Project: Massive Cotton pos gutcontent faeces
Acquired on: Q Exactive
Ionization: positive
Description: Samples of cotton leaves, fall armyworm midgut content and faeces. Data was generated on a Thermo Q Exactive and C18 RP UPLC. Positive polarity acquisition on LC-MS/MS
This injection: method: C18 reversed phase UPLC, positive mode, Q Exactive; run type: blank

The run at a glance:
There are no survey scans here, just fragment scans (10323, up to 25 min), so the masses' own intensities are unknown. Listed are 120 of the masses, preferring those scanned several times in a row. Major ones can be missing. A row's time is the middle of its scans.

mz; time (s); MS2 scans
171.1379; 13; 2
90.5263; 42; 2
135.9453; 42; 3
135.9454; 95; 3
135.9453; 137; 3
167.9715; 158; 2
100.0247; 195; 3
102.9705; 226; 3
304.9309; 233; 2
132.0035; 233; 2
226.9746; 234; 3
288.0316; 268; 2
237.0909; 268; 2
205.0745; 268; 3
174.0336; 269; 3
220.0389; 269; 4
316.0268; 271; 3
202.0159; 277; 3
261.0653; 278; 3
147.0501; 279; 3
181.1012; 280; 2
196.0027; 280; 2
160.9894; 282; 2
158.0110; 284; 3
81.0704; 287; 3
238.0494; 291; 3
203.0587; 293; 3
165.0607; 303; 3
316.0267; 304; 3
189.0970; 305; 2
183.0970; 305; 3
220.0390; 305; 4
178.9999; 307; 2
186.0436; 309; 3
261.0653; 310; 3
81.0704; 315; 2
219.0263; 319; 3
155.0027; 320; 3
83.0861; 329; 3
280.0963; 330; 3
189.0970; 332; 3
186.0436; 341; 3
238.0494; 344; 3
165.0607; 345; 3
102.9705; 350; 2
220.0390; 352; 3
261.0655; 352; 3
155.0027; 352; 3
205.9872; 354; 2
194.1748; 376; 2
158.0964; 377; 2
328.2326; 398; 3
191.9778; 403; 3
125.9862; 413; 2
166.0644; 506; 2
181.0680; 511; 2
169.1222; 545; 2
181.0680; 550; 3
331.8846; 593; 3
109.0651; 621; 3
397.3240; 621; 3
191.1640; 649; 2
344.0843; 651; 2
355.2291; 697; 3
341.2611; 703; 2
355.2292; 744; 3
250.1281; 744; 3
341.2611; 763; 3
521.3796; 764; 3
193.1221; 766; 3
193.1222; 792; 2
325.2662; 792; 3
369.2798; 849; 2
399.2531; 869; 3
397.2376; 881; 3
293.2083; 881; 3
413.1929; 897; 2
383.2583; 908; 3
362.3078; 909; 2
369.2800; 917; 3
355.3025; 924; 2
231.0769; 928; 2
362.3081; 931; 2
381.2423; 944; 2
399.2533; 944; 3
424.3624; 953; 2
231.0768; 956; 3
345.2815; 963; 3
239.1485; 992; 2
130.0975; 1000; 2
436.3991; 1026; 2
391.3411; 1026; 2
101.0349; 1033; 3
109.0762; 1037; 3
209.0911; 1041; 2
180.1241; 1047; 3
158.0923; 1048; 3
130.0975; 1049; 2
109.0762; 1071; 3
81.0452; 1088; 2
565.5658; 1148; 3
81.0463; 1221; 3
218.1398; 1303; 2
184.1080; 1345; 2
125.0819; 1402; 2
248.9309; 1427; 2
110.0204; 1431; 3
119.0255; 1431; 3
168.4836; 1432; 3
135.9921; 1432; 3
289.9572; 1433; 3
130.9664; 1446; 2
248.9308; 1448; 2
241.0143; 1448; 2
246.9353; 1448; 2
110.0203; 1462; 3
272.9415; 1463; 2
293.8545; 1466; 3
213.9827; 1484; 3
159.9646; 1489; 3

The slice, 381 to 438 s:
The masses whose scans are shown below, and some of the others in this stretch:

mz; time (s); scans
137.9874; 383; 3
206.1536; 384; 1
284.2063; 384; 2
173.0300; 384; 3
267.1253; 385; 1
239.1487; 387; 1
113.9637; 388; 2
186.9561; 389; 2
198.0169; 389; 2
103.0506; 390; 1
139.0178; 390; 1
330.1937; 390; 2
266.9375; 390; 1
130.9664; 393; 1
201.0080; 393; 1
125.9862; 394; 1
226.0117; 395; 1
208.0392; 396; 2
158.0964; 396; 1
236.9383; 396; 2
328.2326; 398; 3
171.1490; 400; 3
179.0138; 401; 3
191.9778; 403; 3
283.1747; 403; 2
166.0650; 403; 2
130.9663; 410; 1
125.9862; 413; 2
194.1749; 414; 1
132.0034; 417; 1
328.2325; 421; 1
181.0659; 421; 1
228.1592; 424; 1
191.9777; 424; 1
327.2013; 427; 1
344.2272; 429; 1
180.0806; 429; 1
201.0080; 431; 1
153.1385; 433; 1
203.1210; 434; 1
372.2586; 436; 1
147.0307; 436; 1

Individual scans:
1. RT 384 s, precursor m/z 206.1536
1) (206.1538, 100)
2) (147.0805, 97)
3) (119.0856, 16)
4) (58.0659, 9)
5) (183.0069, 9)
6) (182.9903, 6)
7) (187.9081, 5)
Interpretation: Ion formula C13H20NO+; adduct and structure open. Confidence 0.99.
Peak assignments: m/z 206.1538 precursor | m/z 147.0805 C10H11O+ (C3H9N lost) | m/z 119.0856 C9H11+ (C4H9NO lost) | m/z 58.0659 C3H8N+

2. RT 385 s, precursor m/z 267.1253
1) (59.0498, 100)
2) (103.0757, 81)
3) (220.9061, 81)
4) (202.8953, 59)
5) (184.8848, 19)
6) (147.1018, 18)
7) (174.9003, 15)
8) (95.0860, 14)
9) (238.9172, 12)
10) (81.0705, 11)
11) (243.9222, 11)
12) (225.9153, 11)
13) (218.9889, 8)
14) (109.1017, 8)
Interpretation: Fragments with one fitting formula: 147.1018 C7H15O3+, 109.1017 C8H13+, 103.0757 C5H11O2+, 95.0860 C7H11+, 81.0705 C6H9+, 59.0498 C3H7O+.

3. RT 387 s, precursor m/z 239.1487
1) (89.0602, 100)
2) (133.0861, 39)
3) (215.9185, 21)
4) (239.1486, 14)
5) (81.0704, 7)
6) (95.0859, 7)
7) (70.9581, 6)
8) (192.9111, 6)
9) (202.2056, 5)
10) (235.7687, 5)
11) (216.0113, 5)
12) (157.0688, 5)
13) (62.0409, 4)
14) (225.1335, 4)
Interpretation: Ion formula C10H23O6+; adduct and structure open. May be an in-source fragment. Confidence 1.00.
Peak assignments: m/z 239.1486 precursor | m/z 225.1335 C9H21O6+ (CH2 lost) | m/z 133.0861 C6H13O3+ | m/z 95.0859 C7H11+ | m/z 89.0602 C4H9O2+ | m/z 81.0704 C6H9+

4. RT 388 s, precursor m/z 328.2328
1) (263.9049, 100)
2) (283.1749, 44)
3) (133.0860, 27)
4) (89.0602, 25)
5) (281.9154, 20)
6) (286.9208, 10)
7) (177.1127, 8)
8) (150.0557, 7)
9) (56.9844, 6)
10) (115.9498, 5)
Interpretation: Ion C14H34NO7+, likely [M+NH4]+ of C14H30O7; structure open. Some main peaks are unassigned, so the spectrum may be mixed.

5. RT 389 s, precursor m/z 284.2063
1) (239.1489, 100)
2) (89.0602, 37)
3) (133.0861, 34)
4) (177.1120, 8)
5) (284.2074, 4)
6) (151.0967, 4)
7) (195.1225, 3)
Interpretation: Tentatively 3,6,9,12,15-Pentaoxaheptadecan-1-ol, CCOCCOCCOCCOCCOCCO (C12H26O6, [M+NH4]+). Confidence 0.54. Likely class: Organooxygen compounds.
Ranked candidates for C12H26O6 [M+NH4]+: 3,6,9,12,15-Pentaoxaheptadecan-1-ol, CCOCCOCCOCCOCCOCCO: 0.54 | not listed: 0.46
Peak assignments: m/z 284.2074 precursor | m/z 239.1489 C10H23O6+ (C2H7N lost) | m/z 133.0861 C6H13O3+ | m/z 89.0602 C4H9O2+

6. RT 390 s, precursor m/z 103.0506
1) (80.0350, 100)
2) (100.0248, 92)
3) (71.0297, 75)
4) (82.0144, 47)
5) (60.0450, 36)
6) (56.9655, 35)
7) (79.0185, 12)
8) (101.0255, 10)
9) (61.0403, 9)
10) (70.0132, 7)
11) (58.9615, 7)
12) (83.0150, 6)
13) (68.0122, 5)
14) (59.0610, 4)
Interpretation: Ion formula probably C3H7N2O2+. This spectrum alone may not be enough to confirm it. Some main peaks are unassigned, so the spectrum may be mixed.

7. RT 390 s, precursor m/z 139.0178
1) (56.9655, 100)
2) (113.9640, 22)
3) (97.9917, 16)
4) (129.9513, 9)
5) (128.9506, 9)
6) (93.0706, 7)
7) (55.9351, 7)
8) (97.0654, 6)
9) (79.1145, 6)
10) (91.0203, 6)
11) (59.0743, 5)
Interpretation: Reads as inorganic or metal-containing ion. Confidence 0.80.

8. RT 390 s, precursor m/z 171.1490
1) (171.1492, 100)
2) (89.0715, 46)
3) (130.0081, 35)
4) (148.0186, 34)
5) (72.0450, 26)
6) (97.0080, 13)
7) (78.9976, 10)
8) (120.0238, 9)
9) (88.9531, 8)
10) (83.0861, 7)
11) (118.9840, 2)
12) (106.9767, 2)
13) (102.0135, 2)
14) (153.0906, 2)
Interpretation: Tentatively 3-Cyclohexyl-1,1-dimethylurea, CN(C)C(=O)NC1CCCCC1 (C9H18N2O, [M+H]+).

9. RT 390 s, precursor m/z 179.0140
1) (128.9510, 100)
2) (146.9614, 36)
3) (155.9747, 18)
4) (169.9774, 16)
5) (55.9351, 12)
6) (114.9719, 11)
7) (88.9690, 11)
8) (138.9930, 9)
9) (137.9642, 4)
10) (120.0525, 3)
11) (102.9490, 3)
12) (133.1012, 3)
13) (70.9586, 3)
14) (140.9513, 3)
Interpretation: Reads as inorganic or metal-containing ion. Confidence 0.80.

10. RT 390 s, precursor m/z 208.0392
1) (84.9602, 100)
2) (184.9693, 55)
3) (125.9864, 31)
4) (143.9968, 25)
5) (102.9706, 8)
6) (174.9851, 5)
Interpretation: Reads as calcium adduct ion (CaC7H10N3O2+). Confidence 0.66.

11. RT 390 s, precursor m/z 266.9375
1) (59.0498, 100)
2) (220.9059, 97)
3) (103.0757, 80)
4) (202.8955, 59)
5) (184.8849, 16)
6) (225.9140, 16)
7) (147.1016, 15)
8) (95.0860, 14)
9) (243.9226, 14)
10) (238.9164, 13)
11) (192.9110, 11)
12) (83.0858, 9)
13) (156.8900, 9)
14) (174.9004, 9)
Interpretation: Reads as inorganic or metal-containing ion. This scan alone may not settle the call. Confidence 0.78.

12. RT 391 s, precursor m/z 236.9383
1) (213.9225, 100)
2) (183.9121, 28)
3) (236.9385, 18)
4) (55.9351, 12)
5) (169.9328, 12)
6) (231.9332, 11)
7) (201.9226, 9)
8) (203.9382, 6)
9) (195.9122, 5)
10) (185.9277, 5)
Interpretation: Reads as inorganic or metal-containing ion. Confidence 0.80.

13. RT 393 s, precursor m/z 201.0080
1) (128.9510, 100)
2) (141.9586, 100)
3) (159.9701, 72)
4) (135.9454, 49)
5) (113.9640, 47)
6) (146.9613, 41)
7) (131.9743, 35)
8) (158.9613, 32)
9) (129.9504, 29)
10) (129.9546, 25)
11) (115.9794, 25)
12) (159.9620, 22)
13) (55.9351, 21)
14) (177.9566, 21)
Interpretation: Reads as inorganic or metal-containing ion. Confidence 0.80.

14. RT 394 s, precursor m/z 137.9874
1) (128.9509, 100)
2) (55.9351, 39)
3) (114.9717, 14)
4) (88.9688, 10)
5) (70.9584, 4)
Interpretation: Reads as inorganic or metal-containing ion. Confidence 0.80.

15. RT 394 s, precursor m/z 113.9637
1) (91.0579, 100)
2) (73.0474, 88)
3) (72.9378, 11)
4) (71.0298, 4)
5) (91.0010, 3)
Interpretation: Reads as iron adduct ion (FeC2H4NO+). This scan alone may not settle the call. Confidence 0.95.

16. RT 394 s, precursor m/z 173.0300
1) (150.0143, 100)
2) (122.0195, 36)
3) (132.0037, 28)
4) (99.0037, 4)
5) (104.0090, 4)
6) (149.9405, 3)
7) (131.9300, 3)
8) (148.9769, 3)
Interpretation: Reads as inorganic or metal-containing ion. This scan alone may not settle the call. Confidence 0.78.

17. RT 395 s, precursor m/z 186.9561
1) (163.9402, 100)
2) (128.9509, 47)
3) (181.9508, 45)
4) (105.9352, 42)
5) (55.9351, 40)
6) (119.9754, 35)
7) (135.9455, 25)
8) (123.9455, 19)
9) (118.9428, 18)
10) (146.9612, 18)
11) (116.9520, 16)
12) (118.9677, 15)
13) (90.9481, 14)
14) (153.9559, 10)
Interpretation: Reads as inorganic or metal-containing ion. Confidence 0.80.

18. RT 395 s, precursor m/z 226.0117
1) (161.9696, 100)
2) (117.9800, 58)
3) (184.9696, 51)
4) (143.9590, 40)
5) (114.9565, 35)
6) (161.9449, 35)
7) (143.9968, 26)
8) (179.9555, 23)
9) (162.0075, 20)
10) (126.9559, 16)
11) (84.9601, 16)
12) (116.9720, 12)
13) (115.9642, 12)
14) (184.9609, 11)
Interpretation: Reads as inorganic or metal-containing ion. Confidence 0.80.

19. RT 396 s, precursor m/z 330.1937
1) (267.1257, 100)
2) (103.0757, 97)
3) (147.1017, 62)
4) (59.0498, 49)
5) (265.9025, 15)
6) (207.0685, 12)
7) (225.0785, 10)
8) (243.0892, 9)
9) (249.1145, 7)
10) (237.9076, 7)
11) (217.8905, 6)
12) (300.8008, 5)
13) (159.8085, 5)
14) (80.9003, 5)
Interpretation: Fragments with one fitting formula: 103.0757 C5H11O2+, 59.0498 C3H7O+.

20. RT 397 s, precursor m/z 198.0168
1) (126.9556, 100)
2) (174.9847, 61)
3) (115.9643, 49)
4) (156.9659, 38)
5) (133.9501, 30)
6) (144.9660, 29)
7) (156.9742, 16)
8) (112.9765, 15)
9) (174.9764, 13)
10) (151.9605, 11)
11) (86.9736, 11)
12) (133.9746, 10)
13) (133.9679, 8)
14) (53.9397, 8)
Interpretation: Reads as inorganic or metal-containing ion. Confidence 0.80.

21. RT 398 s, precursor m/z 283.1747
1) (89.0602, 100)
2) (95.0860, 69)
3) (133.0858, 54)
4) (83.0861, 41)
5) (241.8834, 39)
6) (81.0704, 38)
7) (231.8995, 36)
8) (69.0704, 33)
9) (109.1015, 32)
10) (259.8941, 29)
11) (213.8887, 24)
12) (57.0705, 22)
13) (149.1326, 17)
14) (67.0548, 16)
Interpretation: Likely Hexaethylene glycol, OCCOCCOCCOCCOCCOCCO (C12H26O7, [M+H]+). Confidence 0.73. Likely class: Organooxygen compounds.
Ranked candidates for C12H26O7 [M+H]+: Hexaethylene glycol, OCCOCCOCCOCCOCCOCCO: 0.73 | not listed: 0.27
Peak assignments: m/z 149.1326 C11H17+ | m/z 133.0858 C6H13O3+ from *CCOCCOCCO | m/z 109.1015 C8H13+ | m/z 95.0860 C7H11+ | m/z 89.0602 C4H9O2+ from *CCOCCO | m/z 83.0861 C6H11+ | m/z 81.0704 C6H9+ | m/z 69.0704 C5H9+ | m/z 67.0548 C5H7+ | m/z 57.0705 C4H9+

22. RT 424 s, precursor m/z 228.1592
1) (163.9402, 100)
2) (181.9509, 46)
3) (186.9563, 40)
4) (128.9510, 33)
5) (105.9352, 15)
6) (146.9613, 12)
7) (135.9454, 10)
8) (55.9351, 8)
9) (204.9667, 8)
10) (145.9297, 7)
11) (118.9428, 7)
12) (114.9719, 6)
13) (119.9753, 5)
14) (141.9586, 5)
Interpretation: Reads as inorganic or metal-containing ion. Confidence 0.80.

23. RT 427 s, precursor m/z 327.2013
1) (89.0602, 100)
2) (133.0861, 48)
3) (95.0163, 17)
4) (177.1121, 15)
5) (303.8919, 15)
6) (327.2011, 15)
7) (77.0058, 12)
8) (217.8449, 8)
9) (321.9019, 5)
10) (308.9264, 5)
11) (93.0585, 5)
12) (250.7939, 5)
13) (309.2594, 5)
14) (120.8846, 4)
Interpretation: Tentatively heptaethylene glycol, OCCOCCOCCOCCOCCOCCOCCO (C14H30O8, [M+H]+). Another ion of the same compound would help confirm this. Confidence 0.55.
Peak assignments: m/z 327.2011 precursor | m/z 177.1121 C8H17O4+ | m/z 133.0861 C6H13O3+ | m/z 89.0602 C4H9O2+

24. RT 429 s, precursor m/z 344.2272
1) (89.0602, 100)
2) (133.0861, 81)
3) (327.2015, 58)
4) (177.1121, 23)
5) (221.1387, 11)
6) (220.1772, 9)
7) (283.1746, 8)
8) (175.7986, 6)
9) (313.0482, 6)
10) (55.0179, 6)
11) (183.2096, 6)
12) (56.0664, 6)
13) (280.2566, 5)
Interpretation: Comes out with scan 23, and the two masses fit one molecule, C14H30O8, as [M+H]+ there and [M+NH4]+ here. heptaethylene glycol, OCCOCCOCCOCCOCCOCCOCCO; C14H30O8, [M+NH4]+. No standard was run. Confidence 0.94.
Ranked candidates for C14H30O8 [M+NH4]+: heptaethylene glycol, OCCOCCOCCOCCOCCOCCOCCO: 0.94 | not listed: 0.06
Peak assignments: m/z 327.2015 C14H31O8+ (NH3 lost) | m/z 177.1121 C8H17O4+ from *CCOCCOCCOCCO | m/z 133.0861 C6H13O3+ from *CCOCCOCCO | m/z 89.0602 C4H9O2+ from *CCOCCO | m/z 55.0179 C3H3O+

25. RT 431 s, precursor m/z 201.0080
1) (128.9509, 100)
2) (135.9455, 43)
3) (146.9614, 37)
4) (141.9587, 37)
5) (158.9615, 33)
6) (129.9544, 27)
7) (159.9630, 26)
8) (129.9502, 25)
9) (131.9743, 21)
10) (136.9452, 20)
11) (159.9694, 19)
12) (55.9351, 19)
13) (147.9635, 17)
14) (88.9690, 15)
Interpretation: Reads as inorganic or metal-containing ion. Confidence 0.80.

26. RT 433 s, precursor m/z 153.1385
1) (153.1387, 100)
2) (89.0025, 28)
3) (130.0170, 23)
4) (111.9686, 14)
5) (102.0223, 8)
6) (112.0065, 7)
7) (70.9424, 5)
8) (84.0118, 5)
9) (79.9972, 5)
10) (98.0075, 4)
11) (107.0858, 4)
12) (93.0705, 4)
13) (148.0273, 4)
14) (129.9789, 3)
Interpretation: Ion formula C9H17N2+; adduct and structure open. Another ion of the same compound would help confirm this.

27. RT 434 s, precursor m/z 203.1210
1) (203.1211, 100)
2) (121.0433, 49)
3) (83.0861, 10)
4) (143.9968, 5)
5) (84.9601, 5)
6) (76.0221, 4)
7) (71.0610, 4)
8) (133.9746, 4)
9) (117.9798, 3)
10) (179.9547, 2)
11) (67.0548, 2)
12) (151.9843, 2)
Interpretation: Ion C9H19N2OS+, likely [M+H]+ of C9H18N2OS; structure open. Confidence 0.84.
Peak assignments: m/z 203.1211 precursor | m/z 121.0433 C3H9N2OS+ (C6H10 lost) | m/z 83.0861 C6H11+ | m/z 76.0221 C2H6NS+ | m/z 71.0610 C3H7N2+ | m/z 67.0548 C5H7+

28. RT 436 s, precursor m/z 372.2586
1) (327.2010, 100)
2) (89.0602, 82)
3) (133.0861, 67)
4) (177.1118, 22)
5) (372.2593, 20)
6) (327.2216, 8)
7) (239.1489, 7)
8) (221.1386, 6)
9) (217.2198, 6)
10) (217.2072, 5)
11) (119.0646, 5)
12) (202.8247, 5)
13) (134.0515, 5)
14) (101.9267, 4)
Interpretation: Ion C16H38NO8+, likely [M+NH4]+ of C16H34O8; structure open. Confidence 0.93. Likely class: Organooxygen compounds.
Ranked candidates for C16H34O8 [M+NH4]+: CCOCCOCCOCCOCCOCCOCCOCCO: 0.20 | not listed: 0.80
Peak assignments: m/z 372.2593 precursor | m/z 327.2010 C14H31O8+ (C2H7N lost) | m/z 239.1489 C10H23O6+ | m/z 177.1118 C8H17O4+ | m/z 133.0861 C6H13O3+ | m/z 89.0602 C4H9O2+

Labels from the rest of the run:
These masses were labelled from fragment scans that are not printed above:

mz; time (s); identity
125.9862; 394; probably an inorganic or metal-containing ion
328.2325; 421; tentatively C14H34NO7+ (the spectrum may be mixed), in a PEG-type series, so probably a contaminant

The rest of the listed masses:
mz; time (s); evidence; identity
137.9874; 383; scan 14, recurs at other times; probably an inorganic or metal-containing ion (perhaps background, or a peak's tail)
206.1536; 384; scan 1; C13H20NO+
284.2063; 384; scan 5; tentatively 3,6,9,12,15-Pentaoxaheptadecan-1-ol, C12H26O6 [M+NH4]+, usually a lab contaminant
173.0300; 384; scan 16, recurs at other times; probably an inorganic or metal-containing ion (perhaps background, or a peak's tail)
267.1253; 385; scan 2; unknown
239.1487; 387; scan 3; C10H23O6+, in a PEG-type series, so probably a contaminant
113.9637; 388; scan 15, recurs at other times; probably an iron adduct ion (perhaps background, or a peak's tail)
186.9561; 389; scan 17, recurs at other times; probably an inorganic or metal-containing ion (perhaps background, or a peak's tail)
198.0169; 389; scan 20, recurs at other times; probably an inorganic or metal-containing ion (perhaps background, or a peak's tail)
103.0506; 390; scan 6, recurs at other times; tentatively C3H7N2O2+ (the spectrum may be mixed) (perhaps background, or a peak's tail)
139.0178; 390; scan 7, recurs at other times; probably an inorganic or metal-containing ion (perhaps background, or a peak's tail)
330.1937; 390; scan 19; unknown
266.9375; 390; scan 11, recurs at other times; probably an inorganic or metal-containing ion (perhaps background, or a peak's tail)
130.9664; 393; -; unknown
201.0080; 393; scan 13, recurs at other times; probably an inorganic or metal-containing ion (perhaps background, or a peak's tail)
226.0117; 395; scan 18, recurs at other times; probably an inorganic or metal-containing ion (perhaps background, or a peak's tail)
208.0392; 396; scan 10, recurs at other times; probably a calcium adduct ion (perhaps background, or a peak's tail)
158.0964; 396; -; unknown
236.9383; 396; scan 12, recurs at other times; probably an inorganic or metal-containing ion (perhaps background, or a peak's tail)
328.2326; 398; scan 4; probably C14H30O7 [M+NH4]+ (the spectrum may be mixed), in a PEG-type series, so probably a contaminant
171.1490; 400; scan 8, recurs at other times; tentatively 3-Cyclohexyl-1,1-dimethylurea, C9H18N2O [M+H]+ (perhaps background, or a peak's tail)
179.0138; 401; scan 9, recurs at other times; probably an inorganic or metal-containing ion (perhaps background, or a peak's tail)
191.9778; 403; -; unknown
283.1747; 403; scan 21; likely Hexaethylene glycol, C12H26O7 [M+H]+, usually a lab contaminant
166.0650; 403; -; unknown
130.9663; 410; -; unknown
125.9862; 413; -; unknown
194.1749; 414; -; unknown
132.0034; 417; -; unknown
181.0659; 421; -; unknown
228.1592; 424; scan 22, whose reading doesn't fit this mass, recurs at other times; unknown (perhaps background, or a peak's tail)
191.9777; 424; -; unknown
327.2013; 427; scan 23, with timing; probably [M+H]+ of the molecule that gives 344.2272 (heptaethylene glycol), usually a lab contaminant
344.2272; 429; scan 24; heptaethylene glycol, C14H30O8 [M+NH4]+, usually a lab contaminant
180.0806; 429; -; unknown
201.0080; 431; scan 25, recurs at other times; probably an inorganic or metal-containing ion (perhaps background, or a peak's tail)
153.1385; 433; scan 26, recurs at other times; probably C9H17N2+ (perhaps background, or a peak's tail)
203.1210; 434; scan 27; probably C9H18N2OS [M+H]+
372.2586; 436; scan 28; probably C16H34O8 [M+NH4]+, in a PEG-type series, so probably a contaminant
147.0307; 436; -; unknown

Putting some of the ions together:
- At 429 s, 2 masses probably come from one molecule, heptaethylene glycol (C14H30O8), usually a lab contaminant: 344.2272 [M+NH4]+ and 327.2013 [M+H]+.